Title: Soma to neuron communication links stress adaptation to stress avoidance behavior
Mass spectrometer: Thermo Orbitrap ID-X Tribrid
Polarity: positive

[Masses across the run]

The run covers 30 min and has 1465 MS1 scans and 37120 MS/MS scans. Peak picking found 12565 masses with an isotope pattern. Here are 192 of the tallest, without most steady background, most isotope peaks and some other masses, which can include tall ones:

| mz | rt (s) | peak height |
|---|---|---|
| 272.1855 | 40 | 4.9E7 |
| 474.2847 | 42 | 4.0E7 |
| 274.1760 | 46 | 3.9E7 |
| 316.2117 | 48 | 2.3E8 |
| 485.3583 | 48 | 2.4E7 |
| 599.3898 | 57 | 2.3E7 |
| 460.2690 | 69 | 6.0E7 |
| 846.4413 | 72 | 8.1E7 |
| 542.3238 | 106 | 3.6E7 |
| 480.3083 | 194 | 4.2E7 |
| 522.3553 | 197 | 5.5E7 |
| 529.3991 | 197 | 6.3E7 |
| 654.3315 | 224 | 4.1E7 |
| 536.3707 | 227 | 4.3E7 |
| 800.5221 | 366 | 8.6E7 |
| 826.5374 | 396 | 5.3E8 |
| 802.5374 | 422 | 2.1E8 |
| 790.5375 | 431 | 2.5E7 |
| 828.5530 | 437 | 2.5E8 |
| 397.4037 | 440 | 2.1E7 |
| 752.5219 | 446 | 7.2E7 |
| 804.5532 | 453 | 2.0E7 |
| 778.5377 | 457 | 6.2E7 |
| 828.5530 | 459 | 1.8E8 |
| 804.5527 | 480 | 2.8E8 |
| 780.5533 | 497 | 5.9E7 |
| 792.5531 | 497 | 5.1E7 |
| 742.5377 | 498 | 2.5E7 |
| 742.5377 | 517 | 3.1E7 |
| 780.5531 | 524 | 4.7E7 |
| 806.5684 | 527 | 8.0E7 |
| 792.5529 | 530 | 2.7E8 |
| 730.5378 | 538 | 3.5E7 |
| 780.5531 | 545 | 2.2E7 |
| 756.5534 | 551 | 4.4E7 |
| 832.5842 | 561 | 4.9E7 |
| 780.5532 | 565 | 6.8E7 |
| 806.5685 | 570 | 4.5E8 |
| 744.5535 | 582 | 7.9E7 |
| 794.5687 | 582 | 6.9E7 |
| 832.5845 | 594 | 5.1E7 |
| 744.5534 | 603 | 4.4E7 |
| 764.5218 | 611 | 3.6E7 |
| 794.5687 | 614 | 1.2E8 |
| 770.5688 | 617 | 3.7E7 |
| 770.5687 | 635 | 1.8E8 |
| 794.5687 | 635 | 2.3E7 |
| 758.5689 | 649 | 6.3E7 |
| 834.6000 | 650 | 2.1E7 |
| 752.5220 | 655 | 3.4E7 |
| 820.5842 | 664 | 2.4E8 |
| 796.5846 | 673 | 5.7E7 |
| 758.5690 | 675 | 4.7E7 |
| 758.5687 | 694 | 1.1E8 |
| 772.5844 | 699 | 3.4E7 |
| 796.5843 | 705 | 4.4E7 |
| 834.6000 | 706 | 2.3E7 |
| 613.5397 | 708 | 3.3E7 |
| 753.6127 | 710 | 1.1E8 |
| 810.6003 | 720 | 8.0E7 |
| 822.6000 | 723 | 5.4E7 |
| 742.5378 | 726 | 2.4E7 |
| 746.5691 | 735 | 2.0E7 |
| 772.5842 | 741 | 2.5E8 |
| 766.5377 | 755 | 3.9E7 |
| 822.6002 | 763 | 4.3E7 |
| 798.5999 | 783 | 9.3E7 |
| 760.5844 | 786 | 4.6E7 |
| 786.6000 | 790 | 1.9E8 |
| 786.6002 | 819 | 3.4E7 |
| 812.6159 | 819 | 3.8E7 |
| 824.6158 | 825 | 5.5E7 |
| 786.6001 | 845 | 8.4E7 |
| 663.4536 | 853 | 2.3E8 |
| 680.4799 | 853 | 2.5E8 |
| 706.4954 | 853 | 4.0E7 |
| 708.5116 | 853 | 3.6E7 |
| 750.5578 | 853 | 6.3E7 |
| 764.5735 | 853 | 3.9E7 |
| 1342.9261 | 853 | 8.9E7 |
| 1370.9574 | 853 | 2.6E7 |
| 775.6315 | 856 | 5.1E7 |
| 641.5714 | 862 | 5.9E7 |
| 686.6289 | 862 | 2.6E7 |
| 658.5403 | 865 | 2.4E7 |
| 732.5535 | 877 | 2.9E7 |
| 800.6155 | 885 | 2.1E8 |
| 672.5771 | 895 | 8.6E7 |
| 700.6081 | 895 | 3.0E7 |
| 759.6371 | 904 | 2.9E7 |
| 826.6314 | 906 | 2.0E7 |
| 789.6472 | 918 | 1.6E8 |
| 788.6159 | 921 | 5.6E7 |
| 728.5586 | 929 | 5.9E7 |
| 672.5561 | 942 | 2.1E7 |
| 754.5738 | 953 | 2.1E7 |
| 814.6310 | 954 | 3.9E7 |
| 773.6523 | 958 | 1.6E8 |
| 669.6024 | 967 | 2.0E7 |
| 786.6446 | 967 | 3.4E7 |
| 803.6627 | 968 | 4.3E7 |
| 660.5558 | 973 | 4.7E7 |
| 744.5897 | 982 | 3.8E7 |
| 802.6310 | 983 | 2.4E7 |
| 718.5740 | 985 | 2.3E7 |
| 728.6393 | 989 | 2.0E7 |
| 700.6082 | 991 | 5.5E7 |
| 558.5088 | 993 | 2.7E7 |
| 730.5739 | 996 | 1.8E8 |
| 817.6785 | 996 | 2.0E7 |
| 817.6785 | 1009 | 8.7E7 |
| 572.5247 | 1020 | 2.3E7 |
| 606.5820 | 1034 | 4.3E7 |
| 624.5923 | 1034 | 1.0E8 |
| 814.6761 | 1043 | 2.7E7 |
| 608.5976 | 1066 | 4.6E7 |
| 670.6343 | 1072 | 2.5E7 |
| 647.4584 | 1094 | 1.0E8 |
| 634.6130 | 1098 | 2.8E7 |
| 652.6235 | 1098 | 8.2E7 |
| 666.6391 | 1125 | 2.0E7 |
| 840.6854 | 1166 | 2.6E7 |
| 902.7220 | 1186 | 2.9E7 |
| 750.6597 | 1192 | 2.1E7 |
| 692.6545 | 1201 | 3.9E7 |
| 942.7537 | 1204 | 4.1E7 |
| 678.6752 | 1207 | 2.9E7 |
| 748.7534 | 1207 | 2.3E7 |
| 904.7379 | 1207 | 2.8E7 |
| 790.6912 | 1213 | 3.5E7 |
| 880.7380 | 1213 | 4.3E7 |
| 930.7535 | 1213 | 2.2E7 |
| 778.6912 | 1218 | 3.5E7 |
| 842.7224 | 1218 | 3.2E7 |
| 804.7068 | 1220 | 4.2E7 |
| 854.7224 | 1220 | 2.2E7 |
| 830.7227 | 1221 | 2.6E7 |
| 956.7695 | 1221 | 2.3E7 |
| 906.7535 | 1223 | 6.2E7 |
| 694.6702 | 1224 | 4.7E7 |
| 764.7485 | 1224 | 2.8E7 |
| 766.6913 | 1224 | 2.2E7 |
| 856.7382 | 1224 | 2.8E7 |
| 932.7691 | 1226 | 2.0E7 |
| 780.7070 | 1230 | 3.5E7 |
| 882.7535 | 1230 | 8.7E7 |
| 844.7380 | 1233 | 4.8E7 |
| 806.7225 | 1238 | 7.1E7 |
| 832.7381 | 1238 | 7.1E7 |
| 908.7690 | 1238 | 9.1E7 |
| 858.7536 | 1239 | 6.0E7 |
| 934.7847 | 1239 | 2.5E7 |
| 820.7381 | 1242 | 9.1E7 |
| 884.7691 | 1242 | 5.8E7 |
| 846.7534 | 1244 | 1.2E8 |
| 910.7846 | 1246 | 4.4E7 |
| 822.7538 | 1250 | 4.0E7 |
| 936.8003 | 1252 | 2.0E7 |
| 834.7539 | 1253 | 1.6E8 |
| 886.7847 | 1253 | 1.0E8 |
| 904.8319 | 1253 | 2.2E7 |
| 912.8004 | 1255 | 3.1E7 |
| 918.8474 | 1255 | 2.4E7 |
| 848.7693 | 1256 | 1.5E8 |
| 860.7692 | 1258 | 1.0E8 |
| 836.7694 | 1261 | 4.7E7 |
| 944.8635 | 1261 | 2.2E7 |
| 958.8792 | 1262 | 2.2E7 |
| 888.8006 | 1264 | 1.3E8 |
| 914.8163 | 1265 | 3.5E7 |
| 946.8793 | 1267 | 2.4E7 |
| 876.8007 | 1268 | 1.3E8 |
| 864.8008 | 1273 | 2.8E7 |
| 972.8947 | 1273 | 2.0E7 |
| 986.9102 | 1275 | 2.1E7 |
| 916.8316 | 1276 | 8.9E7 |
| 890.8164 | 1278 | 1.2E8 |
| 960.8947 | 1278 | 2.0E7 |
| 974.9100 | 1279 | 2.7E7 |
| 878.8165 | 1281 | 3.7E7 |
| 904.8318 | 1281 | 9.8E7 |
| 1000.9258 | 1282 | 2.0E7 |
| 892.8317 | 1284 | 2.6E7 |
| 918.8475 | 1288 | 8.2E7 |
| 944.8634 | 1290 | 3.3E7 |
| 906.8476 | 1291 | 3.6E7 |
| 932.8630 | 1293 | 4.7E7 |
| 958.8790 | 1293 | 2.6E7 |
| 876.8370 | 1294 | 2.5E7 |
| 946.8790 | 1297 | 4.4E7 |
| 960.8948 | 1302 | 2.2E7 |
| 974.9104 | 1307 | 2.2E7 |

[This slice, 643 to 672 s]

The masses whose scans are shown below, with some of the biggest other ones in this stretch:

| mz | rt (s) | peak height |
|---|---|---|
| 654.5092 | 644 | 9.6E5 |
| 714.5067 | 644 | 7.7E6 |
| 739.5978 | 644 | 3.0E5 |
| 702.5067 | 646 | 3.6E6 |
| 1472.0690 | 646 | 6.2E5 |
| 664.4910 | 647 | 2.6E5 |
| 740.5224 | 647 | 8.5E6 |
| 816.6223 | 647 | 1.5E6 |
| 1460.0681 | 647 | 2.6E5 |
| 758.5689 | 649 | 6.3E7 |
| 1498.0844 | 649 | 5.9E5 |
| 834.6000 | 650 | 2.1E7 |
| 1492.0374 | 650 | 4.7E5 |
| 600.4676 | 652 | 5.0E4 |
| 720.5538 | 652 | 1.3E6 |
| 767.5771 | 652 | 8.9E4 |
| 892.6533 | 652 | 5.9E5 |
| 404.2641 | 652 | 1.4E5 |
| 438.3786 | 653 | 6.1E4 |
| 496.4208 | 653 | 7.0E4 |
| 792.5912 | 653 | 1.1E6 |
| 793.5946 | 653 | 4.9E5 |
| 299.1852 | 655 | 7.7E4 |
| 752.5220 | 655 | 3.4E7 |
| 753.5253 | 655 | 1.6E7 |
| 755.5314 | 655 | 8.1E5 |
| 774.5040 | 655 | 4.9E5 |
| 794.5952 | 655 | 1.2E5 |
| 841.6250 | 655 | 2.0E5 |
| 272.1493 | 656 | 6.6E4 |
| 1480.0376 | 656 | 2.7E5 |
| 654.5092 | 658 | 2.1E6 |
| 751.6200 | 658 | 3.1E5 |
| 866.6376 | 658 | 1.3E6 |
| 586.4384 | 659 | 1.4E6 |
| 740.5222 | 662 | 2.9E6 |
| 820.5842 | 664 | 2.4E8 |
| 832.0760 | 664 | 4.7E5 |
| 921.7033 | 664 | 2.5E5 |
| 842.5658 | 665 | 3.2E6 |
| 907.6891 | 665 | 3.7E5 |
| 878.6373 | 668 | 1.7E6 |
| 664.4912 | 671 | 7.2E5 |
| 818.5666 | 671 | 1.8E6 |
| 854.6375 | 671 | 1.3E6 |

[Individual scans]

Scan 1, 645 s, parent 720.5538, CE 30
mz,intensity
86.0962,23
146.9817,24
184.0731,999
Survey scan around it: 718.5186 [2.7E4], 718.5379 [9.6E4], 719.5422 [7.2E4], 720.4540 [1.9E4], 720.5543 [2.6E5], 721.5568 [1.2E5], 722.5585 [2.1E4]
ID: Lipid PC 31:0 (C39H78NO8P, [M+H]+); chains and positions are not fixed. Estimated probability 0.91.
Peak formulas, by exact mass: 184.0731 C5H15NO4P+

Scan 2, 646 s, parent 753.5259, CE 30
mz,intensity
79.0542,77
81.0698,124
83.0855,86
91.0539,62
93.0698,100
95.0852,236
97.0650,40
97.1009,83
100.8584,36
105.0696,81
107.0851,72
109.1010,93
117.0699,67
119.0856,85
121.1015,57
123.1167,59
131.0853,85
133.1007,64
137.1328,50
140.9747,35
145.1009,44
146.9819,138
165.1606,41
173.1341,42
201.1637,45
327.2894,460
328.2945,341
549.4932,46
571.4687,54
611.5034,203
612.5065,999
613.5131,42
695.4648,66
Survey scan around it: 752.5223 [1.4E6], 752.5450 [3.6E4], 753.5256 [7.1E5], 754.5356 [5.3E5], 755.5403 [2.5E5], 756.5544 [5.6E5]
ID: Composition C42H75NO8P+; not identified further. What was isolated is the M+1 isotope of that ion.

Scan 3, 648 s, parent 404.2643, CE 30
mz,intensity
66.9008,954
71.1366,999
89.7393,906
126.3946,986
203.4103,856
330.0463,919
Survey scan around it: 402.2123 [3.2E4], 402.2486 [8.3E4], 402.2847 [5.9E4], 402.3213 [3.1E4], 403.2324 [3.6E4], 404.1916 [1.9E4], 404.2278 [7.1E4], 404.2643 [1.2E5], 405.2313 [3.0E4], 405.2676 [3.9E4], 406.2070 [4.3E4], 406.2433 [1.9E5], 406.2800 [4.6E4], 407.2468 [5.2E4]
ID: Tentative composition C20H38NO7+. A better scan would help confirm this. Much of the strong signal is not assigned to this ion.

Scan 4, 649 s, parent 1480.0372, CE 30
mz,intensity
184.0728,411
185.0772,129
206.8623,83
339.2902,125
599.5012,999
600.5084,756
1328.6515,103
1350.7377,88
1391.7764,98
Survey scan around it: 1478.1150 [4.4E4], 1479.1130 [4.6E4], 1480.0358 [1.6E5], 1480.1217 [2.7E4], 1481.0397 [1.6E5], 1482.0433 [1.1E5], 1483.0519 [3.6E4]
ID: Tentative composition C82H149N2O16P2+. This ion alone may not settle the call. Much of the strong signal is not assigned to this ion.

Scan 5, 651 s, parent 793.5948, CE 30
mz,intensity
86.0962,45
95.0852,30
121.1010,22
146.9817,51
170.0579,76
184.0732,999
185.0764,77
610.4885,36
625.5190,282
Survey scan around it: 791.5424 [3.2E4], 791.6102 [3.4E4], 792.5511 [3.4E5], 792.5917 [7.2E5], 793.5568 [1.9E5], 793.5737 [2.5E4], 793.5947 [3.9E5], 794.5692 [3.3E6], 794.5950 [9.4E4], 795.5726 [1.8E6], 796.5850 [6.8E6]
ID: Probably PC O-38:6, C46H82NO7P, as [M+H]+. What was isolated is the M+1 isotope of that ion. Estimated probability 0.85.

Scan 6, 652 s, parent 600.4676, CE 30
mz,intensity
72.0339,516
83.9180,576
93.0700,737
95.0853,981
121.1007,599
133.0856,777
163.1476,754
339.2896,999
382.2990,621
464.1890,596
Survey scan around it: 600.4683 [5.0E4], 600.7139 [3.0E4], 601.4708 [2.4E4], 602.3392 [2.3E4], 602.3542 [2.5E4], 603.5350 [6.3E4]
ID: Tentative composition C30H66NO10+. Estimated probability 0.69.
Peak formulas, by exact mass: 93.0700 C7H9+ | 95.0853 C7H11+ | 121.1007 C9H13+ | 133.0856 C6H13O3+ | 163.1476 C12H19+

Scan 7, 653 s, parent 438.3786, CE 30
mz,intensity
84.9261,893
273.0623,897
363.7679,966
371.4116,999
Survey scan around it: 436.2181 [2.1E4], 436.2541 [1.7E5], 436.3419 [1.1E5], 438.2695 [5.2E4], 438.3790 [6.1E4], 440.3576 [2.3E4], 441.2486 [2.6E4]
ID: Tentative composition C23H52NO6+. A better scan would help confirm this. Much of the strong signal is not assigned to this ion.

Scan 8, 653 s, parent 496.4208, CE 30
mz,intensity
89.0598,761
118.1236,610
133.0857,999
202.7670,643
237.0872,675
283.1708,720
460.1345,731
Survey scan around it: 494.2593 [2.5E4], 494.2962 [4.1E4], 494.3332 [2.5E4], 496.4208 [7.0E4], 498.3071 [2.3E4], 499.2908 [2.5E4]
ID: Tentative composition C26H58NO7+. Much of the strong signal is not assigned to this ion.

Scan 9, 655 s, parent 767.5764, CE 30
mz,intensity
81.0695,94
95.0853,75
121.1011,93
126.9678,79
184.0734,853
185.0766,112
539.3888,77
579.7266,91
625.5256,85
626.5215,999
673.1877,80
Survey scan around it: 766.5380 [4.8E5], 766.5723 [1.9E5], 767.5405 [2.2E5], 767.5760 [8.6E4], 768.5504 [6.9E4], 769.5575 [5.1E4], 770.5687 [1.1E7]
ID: Tentative composition C44H81NO7P+. What was isolated is the M+1 isotope of that ion. The spectrum may be mixed.

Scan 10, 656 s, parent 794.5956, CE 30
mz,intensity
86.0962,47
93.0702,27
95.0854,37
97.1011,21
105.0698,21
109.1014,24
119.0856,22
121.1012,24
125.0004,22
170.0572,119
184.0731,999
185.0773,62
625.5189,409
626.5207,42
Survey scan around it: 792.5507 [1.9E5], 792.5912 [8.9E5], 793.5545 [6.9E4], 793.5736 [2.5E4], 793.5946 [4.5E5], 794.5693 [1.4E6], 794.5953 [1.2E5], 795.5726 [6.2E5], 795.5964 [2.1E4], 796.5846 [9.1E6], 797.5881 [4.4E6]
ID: A weak lead: PC O-38:6, C46H82NO7P, [M+H]+. What was isolated is the M+2 isotope of that ion. Estimated probability 0.54. The spectrum may be mixed.

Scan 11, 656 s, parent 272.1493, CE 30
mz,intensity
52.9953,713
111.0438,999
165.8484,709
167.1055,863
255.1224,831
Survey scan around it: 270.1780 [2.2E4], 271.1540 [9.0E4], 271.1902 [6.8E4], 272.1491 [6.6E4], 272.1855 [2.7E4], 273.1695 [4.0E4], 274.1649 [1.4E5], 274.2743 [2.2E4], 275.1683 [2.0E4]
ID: Composition C13H22NO5+; not identified further. Estimated probability 0.92.
Peak formulas, by exact mass: 111.0438 C6H7O2+ | 167.1055 C10H15O2+ | 255.1224 C13H19O5+ (loss of NH3)

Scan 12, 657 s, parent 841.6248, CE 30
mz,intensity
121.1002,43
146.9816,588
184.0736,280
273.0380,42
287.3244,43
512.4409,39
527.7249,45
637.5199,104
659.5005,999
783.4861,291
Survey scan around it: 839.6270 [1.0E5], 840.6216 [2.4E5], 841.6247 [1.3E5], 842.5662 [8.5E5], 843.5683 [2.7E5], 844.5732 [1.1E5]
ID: Tentative composition C47H88N2O8P+.

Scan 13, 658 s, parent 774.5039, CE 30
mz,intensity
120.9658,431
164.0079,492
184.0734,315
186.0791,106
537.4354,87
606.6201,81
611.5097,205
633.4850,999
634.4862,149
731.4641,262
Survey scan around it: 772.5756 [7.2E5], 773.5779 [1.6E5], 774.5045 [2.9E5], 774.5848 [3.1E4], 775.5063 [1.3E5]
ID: Composition C42H74NNaO8P+; not identified further. Estimated probability 0.95.
Peak formulas, by exact mass: 164.0079 C2H8NNaO4P+

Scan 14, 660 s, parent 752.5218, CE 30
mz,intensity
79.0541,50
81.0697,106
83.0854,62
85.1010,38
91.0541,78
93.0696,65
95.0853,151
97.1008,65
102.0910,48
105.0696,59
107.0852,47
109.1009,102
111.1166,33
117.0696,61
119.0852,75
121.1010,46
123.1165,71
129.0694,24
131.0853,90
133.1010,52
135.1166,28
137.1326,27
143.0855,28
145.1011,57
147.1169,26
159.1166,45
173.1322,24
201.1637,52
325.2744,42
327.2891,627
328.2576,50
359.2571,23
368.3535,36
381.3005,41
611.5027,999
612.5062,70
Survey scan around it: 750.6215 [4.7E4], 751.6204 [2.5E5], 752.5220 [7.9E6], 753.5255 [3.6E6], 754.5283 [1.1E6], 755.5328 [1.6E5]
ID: Fragments are those of a phosphatidylethanolamine. Mass fits PE 37:5, C42H74NO8P, as [M+H]+. Only the total of carbons and double bonds is known.
Peak formulas, by exact mass: 79.0541 C6H7+ | 81.0697 C6H9+ | 83.0854 C6H11+ | 91.0541 C7H7+ | 93.0696 C7H9+ | 95.0853 C7H11+ | 97.1008 C7H13+ | 102.0910 C5H12NO+ | 105.0696 C8H9+ | 107.0852 C8H11+ | 109.1009 C8H13+ | 117.0696 C9H9+ | 119.0852 C9H11+ | 121.1010 C9H13+ | 123.1165 C9H15+ | 131.0853 C10H11+ | 133.1010 C10H13+ | 145.1011 C11H13+ | 159.1166 C12H15+ | 201.1637 C15H21+ | 327.2891 C20H39O3+ | 611.5027 C40H67O4+

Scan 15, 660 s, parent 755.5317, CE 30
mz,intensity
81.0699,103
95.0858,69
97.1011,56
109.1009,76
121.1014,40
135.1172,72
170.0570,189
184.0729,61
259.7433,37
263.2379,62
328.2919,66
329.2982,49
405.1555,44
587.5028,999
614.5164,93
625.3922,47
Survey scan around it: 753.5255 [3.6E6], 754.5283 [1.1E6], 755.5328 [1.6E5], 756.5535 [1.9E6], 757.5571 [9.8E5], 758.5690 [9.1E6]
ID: Tentative composition C41H76N2O8P+. A better scan would help confirm this. Estimated probability 0.70.
Peak formulas, by exact mass: 81.0699 C6H9+ | 95.0858 C7H11+ | 97.1011 C7H13+ | 109.1009 C8H13+ | 121.1014 C9H13+ | 135.1172 C10H15+ | 170.0570 C4H13NO4P+ | 184.0729 C5H15NO4P+ | 405.1555 C20H26N2O5P+ | 587.5028 C38H67O4+

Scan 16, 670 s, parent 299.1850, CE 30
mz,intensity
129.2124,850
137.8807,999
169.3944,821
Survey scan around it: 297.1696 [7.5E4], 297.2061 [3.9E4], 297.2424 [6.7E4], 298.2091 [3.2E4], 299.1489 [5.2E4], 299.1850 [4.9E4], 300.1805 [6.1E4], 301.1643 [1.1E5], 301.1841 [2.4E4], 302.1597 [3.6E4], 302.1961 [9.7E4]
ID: Tentative composition C16H27O5+. This ion alone may not settle the call. Much of the strong signal is not assigned to this ion. The spectrum may be mixed.

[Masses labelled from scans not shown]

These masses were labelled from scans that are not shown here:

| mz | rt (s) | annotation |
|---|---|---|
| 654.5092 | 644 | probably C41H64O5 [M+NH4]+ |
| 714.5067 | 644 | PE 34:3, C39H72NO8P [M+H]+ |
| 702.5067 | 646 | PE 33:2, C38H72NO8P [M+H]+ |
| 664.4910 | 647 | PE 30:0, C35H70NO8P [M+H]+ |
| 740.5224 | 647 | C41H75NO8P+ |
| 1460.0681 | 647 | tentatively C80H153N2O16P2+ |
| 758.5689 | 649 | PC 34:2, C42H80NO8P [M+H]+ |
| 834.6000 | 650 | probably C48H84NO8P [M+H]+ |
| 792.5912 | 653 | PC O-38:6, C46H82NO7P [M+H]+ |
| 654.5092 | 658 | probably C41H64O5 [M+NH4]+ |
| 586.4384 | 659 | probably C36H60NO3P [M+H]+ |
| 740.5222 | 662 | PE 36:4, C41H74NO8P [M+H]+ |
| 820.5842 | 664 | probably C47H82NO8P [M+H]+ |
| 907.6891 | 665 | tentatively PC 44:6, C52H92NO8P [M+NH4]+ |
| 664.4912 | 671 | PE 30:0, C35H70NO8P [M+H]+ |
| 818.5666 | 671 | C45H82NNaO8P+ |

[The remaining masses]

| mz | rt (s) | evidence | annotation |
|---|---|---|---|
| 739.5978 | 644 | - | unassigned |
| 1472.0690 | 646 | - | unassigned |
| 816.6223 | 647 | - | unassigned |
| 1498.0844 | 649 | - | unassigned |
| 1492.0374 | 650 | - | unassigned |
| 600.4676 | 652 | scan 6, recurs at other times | tentatively C30H66NO10+ (perhaps background, or a peak's tail) |
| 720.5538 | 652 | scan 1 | PC 31:0, C39H78NO8P [M+H]+ |
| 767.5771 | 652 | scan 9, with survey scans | probably an isotope peak of 766.5741 |
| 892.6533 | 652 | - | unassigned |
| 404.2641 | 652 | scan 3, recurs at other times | tentatively C20H38NO7+ (the spectrum may be mixed) (perhaps background, or a peak's tail) |
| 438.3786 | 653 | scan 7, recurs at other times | tentatively C23H52NO6+ (the spectrum may be mixed) (perhaps background, or a peak's tail) |
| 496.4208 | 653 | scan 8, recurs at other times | tentatively C26H58NO7+ (the spectrum may be mixed) (perhaps background, or a peak's tail) |
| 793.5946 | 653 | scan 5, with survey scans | probably an isotope peak of 792.5912 |
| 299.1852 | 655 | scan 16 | tentatively C16H27O5+ (the spectrum may be mixed) |
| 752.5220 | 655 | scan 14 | PE 37:5, C42H74NO8P [M+H]+ |
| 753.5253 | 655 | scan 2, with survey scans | probably an isotope peak of 752.5220 |
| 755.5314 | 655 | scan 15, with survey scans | probably an isotope peak of 752.5220, and not the ion that its scan alone suggests |
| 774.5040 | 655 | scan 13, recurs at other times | C42H74NNaO8P+ (perhaps background, or a peak's tail) |
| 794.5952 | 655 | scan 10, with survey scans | probably an isotope peak of 792.5912 |
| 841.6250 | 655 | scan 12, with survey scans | probably an isotope peak of 840.6224 |
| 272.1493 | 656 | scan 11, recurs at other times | C13H22NO5+ (perhaps background, or a peak's tail) |
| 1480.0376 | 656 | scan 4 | tentatively C82H149N2O16P2+ (the spectrum may be mixed) |
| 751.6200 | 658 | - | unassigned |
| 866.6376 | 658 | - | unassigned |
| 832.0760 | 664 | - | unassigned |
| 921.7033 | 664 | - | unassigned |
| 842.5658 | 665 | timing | probably [M+Na]+ of the molecule that gives 820.5842 (C47H82NO8P) |
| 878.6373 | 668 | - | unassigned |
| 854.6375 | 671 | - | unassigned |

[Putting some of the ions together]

- At 664 s, 2 masses probably come from one molecule, C47H82NO8P: 820.5842 [M+H]+ and 842.5658 [M+Na]+.